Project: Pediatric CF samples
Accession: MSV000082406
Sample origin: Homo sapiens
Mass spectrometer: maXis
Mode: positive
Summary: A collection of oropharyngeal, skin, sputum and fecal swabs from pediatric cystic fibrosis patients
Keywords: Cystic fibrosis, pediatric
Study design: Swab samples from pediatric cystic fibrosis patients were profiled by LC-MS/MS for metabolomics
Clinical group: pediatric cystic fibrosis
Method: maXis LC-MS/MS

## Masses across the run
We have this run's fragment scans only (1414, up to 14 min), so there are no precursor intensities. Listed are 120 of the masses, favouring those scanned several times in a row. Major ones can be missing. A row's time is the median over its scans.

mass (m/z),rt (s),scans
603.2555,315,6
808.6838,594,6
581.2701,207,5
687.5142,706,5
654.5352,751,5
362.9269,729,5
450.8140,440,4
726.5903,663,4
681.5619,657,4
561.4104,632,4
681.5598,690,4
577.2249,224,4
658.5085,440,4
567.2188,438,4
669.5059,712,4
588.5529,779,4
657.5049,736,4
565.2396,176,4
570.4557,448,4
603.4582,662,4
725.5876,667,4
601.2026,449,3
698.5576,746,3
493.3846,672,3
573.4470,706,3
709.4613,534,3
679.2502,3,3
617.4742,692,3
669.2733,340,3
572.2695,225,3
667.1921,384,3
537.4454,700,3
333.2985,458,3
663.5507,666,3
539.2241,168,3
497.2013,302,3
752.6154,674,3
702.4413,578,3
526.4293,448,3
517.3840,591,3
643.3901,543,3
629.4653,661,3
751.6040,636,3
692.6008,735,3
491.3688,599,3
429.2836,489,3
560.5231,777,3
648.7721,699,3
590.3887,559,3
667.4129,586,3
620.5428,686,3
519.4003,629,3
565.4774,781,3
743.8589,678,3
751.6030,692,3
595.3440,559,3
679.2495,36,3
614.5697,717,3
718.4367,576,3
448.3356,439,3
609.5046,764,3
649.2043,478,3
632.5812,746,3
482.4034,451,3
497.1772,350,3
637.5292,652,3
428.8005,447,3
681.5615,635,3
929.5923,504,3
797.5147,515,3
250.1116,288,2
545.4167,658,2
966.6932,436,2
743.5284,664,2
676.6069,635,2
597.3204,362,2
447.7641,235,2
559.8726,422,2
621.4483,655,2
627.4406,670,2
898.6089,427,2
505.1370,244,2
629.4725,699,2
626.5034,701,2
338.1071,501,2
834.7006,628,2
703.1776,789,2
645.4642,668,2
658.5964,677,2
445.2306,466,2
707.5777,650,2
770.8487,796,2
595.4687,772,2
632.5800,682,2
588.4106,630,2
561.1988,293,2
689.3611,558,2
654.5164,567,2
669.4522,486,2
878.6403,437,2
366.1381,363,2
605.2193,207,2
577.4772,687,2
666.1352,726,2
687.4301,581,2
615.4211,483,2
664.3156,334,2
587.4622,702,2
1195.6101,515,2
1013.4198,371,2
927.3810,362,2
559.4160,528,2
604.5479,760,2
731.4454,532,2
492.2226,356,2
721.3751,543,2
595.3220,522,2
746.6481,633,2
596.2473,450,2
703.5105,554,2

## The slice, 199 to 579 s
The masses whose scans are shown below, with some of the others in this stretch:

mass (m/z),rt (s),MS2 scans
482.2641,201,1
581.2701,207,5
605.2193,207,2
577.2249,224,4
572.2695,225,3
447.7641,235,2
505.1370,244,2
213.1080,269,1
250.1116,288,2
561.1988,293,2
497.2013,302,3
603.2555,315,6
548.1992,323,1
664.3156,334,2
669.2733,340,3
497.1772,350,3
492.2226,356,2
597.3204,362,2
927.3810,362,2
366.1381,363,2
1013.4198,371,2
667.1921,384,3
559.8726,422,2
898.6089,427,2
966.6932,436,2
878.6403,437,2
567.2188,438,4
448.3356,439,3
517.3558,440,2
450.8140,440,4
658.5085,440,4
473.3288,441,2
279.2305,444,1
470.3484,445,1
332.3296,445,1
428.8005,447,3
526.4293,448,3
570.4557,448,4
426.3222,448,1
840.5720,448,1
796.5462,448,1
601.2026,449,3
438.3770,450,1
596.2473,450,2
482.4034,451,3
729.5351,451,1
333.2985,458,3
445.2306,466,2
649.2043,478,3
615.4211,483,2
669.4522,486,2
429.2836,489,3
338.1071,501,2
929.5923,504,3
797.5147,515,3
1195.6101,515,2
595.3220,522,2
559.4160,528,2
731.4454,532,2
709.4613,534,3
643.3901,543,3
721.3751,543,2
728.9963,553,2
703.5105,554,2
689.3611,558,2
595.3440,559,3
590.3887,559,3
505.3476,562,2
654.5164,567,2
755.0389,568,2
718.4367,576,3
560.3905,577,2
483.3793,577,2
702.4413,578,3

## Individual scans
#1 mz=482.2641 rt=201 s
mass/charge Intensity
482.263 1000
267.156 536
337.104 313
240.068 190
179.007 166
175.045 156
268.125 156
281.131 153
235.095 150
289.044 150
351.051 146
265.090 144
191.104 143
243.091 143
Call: Unassigned.

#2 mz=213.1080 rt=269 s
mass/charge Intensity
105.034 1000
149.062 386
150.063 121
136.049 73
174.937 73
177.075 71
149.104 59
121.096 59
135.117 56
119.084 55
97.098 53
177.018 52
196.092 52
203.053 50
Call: By mass alone: 121.096 C4H13N2O2+.

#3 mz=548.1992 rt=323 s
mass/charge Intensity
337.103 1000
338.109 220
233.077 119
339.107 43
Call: Tentative formulas, best first: C27H31N3NaO8+, score 0.11.

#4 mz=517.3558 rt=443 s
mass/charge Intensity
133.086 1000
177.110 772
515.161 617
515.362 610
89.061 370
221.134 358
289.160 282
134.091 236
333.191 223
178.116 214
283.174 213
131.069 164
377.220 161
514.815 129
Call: By mass alone: 133.086 C6H13O3+.

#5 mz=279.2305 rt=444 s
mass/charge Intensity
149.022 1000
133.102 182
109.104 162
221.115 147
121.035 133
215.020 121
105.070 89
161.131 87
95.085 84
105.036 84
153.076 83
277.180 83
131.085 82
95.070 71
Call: Best ion formula, uncertain: C18H31O2+. Much of the strong signal is not assigned to this ion.

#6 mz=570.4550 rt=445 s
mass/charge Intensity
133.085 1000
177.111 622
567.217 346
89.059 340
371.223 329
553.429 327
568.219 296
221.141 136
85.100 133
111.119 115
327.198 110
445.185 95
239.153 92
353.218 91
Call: Tentatively CCCCCCCCCCCCCOCCOCCOCCOCCOCCOCCOCCOCCO or a related isomer (C29H60O9, [M+NH4]+). Likely class: Organooxygen compounds.
Fragment ions: 85.100 C6H13+; 89.059 C4H9O2+; 133.085 C6H13O3+; 177.111 C8H17O4+; 221.141 C13H19NO2+•; 553.429 C29H61O9+ loss of NH3
Possible structures for C29H60O9 [M+NH4]+ (probability): CCCCCCCCCCCCCOCCOCCOCCOCCOCCOCCOCCOCCO, p=41%; CC(C)CCCCCCCCCCOCCOCCOCCOCCOCCOCCOCCOCCO, p=5%; not listed, p=54%

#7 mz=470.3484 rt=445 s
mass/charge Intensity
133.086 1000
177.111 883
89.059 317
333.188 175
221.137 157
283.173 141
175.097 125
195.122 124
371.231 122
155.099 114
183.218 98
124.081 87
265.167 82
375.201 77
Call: By mass alone: 133.086 C6H13O3+, 89.059 C4H9O2+. Tentative formulas, best first: C26H48NO6+, score 0.09.

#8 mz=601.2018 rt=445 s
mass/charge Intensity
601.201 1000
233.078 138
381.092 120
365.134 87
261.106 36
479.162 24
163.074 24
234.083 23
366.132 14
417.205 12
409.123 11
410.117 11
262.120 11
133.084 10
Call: Best ion formula, uncertain: C32H34NaO10+. A better scan would help confirm this.
Fragment ions: 233.078 C11H14NaO4+; 365.134 C20H22NaO5+; 381.092 C19H18NaO7+; 409.123 C21H22NaO7+ loss of C11H12O3; 417.205 C27H29O4+ loss of C5H5NaO6; 601.201 C32H34NaO10+ (precursor)

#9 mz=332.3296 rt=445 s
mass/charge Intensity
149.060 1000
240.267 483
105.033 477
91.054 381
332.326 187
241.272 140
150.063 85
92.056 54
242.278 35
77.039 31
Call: Best ion formula, uncertain: C23H42N+. A better scan would help confirm this. Much of the strong signal is not assigned to this ion.

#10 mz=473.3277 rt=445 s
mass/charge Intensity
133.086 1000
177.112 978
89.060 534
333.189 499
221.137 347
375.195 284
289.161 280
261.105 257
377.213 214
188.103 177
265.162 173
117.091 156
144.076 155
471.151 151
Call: By mass alone: 144.076 C5H10N3O2+, 133.086 C6H13O3+, 117.091 C6H13O2+, 89.060 C4H9O2+.

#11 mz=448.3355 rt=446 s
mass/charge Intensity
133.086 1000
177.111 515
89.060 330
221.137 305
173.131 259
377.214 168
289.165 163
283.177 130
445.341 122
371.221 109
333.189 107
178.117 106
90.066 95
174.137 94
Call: By mass alone: 89.060 C4H9O2+.

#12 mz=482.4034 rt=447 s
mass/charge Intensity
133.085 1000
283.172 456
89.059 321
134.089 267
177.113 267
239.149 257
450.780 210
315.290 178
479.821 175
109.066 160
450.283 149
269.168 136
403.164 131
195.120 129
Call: Composition C25H56NO7+; not identified further. A better scan would help confirm this. Much of the strong signal is not assigned to this ion.

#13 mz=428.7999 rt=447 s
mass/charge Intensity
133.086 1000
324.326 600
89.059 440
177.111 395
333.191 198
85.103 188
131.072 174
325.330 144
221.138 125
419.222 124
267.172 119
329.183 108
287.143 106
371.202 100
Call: By mass alone: 133.086 C6H13O3+, 89.059 C4H9O2+.

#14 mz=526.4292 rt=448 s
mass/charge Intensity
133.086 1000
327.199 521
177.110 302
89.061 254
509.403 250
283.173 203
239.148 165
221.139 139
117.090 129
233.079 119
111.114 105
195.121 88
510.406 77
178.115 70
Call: Best ion formula, uncertain: C27H60NO8+.
Fragment ions: 117.090 C6H13O2+; 195.121 C8H19O5+; 239.148 C10H23O6+; 283.173 C12H27O7+; 327.199 C14H31O8+ loss of C13H29N; 509.403 C27H57O8+ loss of NH3

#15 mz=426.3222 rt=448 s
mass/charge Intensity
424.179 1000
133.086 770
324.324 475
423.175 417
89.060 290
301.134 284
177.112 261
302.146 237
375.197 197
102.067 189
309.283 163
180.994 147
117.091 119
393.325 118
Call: By mass alone: 133.086 C6H13O3+, 117.091 C6H13O2+, 89.060 C4H9O2+.

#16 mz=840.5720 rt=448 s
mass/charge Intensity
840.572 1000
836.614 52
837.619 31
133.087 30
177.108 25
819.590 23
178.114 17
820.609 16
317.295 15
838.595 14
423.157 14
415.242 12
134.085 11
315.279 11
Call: Best ion formula, uncertain: C46H83NO10P+. A better scan would help confirm this.

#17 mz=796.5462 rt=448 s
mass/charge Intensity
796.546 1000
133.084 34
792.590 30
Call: Best ion formula, uncertain: C44H79NO9P+. A better scan would help confirm this.

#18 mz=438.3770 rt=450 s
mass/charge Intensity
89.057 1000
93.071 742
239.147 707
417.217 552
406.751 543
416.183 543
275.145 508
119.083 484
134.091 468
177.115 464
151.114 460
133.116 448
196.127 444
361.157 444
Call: Best ion formula, uncertain: C23H52NO6+. A better scan would help confirm this. Much of the strong signal is not assigned to this ion.

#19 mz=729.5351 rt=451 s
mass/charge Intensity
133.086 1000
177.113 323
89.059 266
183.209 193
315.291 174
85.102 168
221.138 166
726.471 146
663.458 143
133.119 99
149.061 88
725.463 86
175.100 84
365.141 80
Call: Ion C37H77O13+, likely [M+H]+ of C37H76O13; structure open.
Fragment ions: 85.102 C6H13+; 89.059 C4H9O2+; 133.086 C6H13O3+; 221.138 C10H21O5+
Possible structures for C37H76O13 [M+H]+ (probability): CCCCCCCCCCCCCOCCOCCOCCOCCOCCOCCOCCOCCOCCOCCOCCOCCO, p=14%; CC(C)CCCCCCCCCCOCCOCCOCCOCCOCCOCCOCCOCCOCCOCCOCCOCCO, p=4%; not listed, p=82%

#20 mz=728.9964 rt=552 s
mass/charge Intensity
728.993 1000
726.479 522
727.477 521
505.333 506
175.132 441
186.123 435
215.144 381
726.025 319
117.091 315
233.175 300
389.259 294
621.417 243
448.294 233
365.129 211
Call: By mass alone: 117.091 C6H13O2+.

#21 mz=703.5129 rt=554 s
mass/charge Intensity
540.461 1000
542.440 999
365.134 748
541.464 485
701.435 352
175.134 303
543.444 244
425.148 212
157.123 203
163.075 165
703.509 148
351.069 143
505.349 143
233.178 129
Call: By mass alone: 157.123 C9H17O2+.

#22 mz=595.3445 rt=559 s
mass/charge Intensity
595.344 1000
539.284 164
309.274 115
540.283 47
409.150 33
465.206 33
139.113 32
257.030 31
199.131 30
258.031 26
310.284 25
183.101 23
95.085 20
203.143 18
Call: Precursor loses C4H8 to 539.284. By mass alone: 95.085 C7H11+.

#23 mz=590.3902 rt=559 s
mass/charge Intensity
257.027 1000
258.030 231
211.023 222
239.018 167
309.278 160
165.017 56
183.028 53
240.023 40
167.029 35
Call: Best ion formula, uncertain: C30H56NO10+.

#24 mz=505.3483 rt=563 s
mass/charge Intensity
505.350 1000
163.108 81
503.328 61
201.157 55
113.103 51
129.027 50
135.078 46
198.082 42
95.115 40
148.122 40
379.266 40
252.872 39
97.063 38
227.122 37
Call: Best ion formula, uncertain: C28H50NaO6+. A better scan would help confirm this.

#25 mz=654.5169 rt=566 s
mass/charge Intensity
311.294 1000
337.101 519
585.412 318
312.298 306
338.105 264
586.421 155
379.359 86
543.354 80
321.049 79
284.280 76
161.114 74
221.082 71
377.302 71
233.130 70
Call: Best ion formula, uncertain: C34H72NO10+. A better scan would help confirm this.

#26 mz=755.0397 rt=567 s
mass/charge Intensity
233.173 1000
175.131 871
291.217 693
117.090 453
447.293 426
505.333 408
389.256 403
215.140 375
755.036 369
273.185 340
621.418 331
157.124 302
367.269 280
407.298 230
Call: Unassigned.

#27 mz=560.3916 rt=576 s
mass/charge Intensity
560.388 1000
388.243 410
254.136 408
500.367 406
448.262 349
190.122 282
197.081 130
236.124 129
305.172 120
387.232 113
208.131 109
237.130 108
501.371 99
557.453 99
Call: Ion C31H55NNaO6+, likely [M+Na]+ of C31H55NO6; structure open. A better scan would help confirm this.
Fragment ions: 190.122 C12H16NO+; 236.124 C11H19NNaO3+; 254.136 C11H21NNaO4+; 305.172 C16H26NaO4+; 388.243 C21H35NNaO4+ loss of C10H20O2; 500.367 C29H51NNaO4+ loss of C2H4O2; 560.388 C31H55NNaO6+ (precursor)

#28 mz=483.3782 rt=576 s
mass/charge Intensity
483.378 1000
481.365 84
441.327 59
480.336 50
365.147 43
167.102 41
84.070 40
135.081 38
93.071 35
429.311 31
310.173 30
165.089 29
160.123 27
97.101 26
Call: Best ion formula, uncertain: C30H52NaO3+. A better scan would help confirm this.

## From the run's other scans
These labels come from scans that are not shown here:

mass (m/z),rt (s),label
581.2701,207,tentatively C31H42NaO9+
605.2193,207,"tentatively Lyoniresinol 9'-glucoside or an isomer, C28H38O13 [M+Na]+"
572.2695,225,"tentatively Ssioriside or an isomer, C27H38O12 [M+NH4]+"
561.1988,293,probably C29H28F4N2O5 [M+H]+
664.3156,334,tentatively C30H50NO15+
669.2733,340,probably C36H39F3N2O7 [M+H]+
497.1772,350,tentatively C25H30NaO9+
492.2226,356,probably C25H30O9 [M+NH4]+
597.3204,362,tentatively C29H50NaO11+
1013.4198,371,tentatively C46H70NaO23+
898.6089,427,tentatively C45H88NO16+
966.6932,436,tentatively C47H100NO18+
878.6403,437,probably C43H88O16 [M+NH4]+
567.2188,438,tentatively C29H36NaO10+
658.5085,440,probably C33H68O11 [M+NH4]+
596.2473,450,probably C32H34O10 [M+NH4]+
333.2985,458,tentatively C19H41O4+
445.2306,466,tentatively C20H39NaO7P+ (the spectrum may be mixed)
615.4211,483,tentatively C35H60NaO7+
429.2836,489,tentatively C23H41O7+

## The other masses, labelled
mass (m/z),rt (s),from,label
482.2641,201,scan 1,unknown
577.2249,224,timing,probably [M+Na]+ of the molecule that gives 572.2695 (tentatively Ssioriside or an isomer)
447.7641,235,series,"probably an ethoxylated polymer, one of a series 44.026 Da apart in neutral mass"
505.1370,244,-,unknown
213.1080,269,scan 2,unknown
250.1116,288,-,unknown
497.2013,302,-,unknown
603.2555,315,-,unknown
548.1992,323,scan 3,unknown
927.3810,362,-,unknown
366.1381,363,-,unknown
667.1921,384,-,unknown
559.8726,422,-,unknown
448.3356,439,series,"probably an ethoxylated polymer, one of a series 44.026 Da apart in neutral mass"
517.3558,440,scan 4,unknown
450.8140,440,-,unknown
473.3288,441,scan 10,unknown
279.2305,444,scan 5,tentatively C18H31O2+ (the spectrum may be mixed)
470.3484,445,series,"probably an ethoxylated polymer, one of a series 44.026 Da apart in neutral mass"
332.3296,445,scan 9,tentatively C23H42N+ (the spectrum may be mixed)
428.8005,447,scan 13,unknown
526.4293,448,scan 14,"tentatively C27H60NO8+, in a PEG-type series, so probably a contaminant"
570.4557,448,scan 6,"tentatively CCCCCCCCCCCCCOCCOCCOCCOCCOCCOCCOCCOCCO or an isomer, C29H60O9 [M+NH4]+, usually a lab contaminant"
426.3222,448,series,"probably an ethoxylated polymer, one of a series 44.026 Da apart in neutral mass"
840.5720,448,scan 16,tentatively C46H83NO10P+
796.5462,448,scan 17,tentatively C44H79NO9P+
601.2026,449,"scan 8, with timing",probably [M+Na]+ of the molecule that gives 596.2473 (C32H34O10)
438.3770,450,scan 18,"tentatively C23H52NO6+ (the spectrum may be mixed), in a PEG-type series, so probably a contaminant"
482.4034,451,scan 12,"probably C25H56NO7+ (the spectrum may be mixed), in a PEG-type series, so probably a contaminant"
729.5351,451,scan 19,probably C37H76O13 [M+H]+
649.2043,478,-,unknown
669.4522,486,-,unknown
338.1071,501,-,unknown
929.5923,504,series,"probably an ethoxylated polymer, one of a series 44.026 Da apart in neutral mass"
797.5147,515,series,"probably an ethoxylated polymer, one of a series 44.026 Da apart in neutral mass"
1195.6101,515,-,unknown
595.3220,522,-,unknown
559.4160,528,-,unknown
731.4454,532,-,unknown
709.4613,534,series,"probably an ethoxylated polymer, one of a series 44.026 Da apart in neutral mass"
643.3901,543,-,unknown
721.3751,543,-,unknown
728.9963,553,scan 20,unknown
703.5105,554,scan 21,unknown
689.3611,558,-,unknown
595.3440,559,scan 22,unknown
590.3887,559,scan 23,tentatively C30H56NO10+
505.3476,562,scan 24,tentatively C28H50NaO6+
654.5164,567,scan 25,tentatively C34H72NO10+
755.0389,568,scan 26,unknown
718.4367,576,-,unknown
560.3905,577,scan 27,probably C31H55NO6 [M+Na]+
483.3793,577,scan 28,tentatively C30H52NaO3+
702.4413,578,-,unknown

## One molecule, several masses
- At 225 s, 2 masses probably come from one molecule, tentatively Ssioriside or an isomer (C27H38O12): 572.2695 [M+NH4]+ and 577.2249 [M+Na]+.
- At 450 s, 2 masses probably come from one molecule, C32H34O10: 596.2473 [M+NH4]+ and 601.2026 [M+Na]+.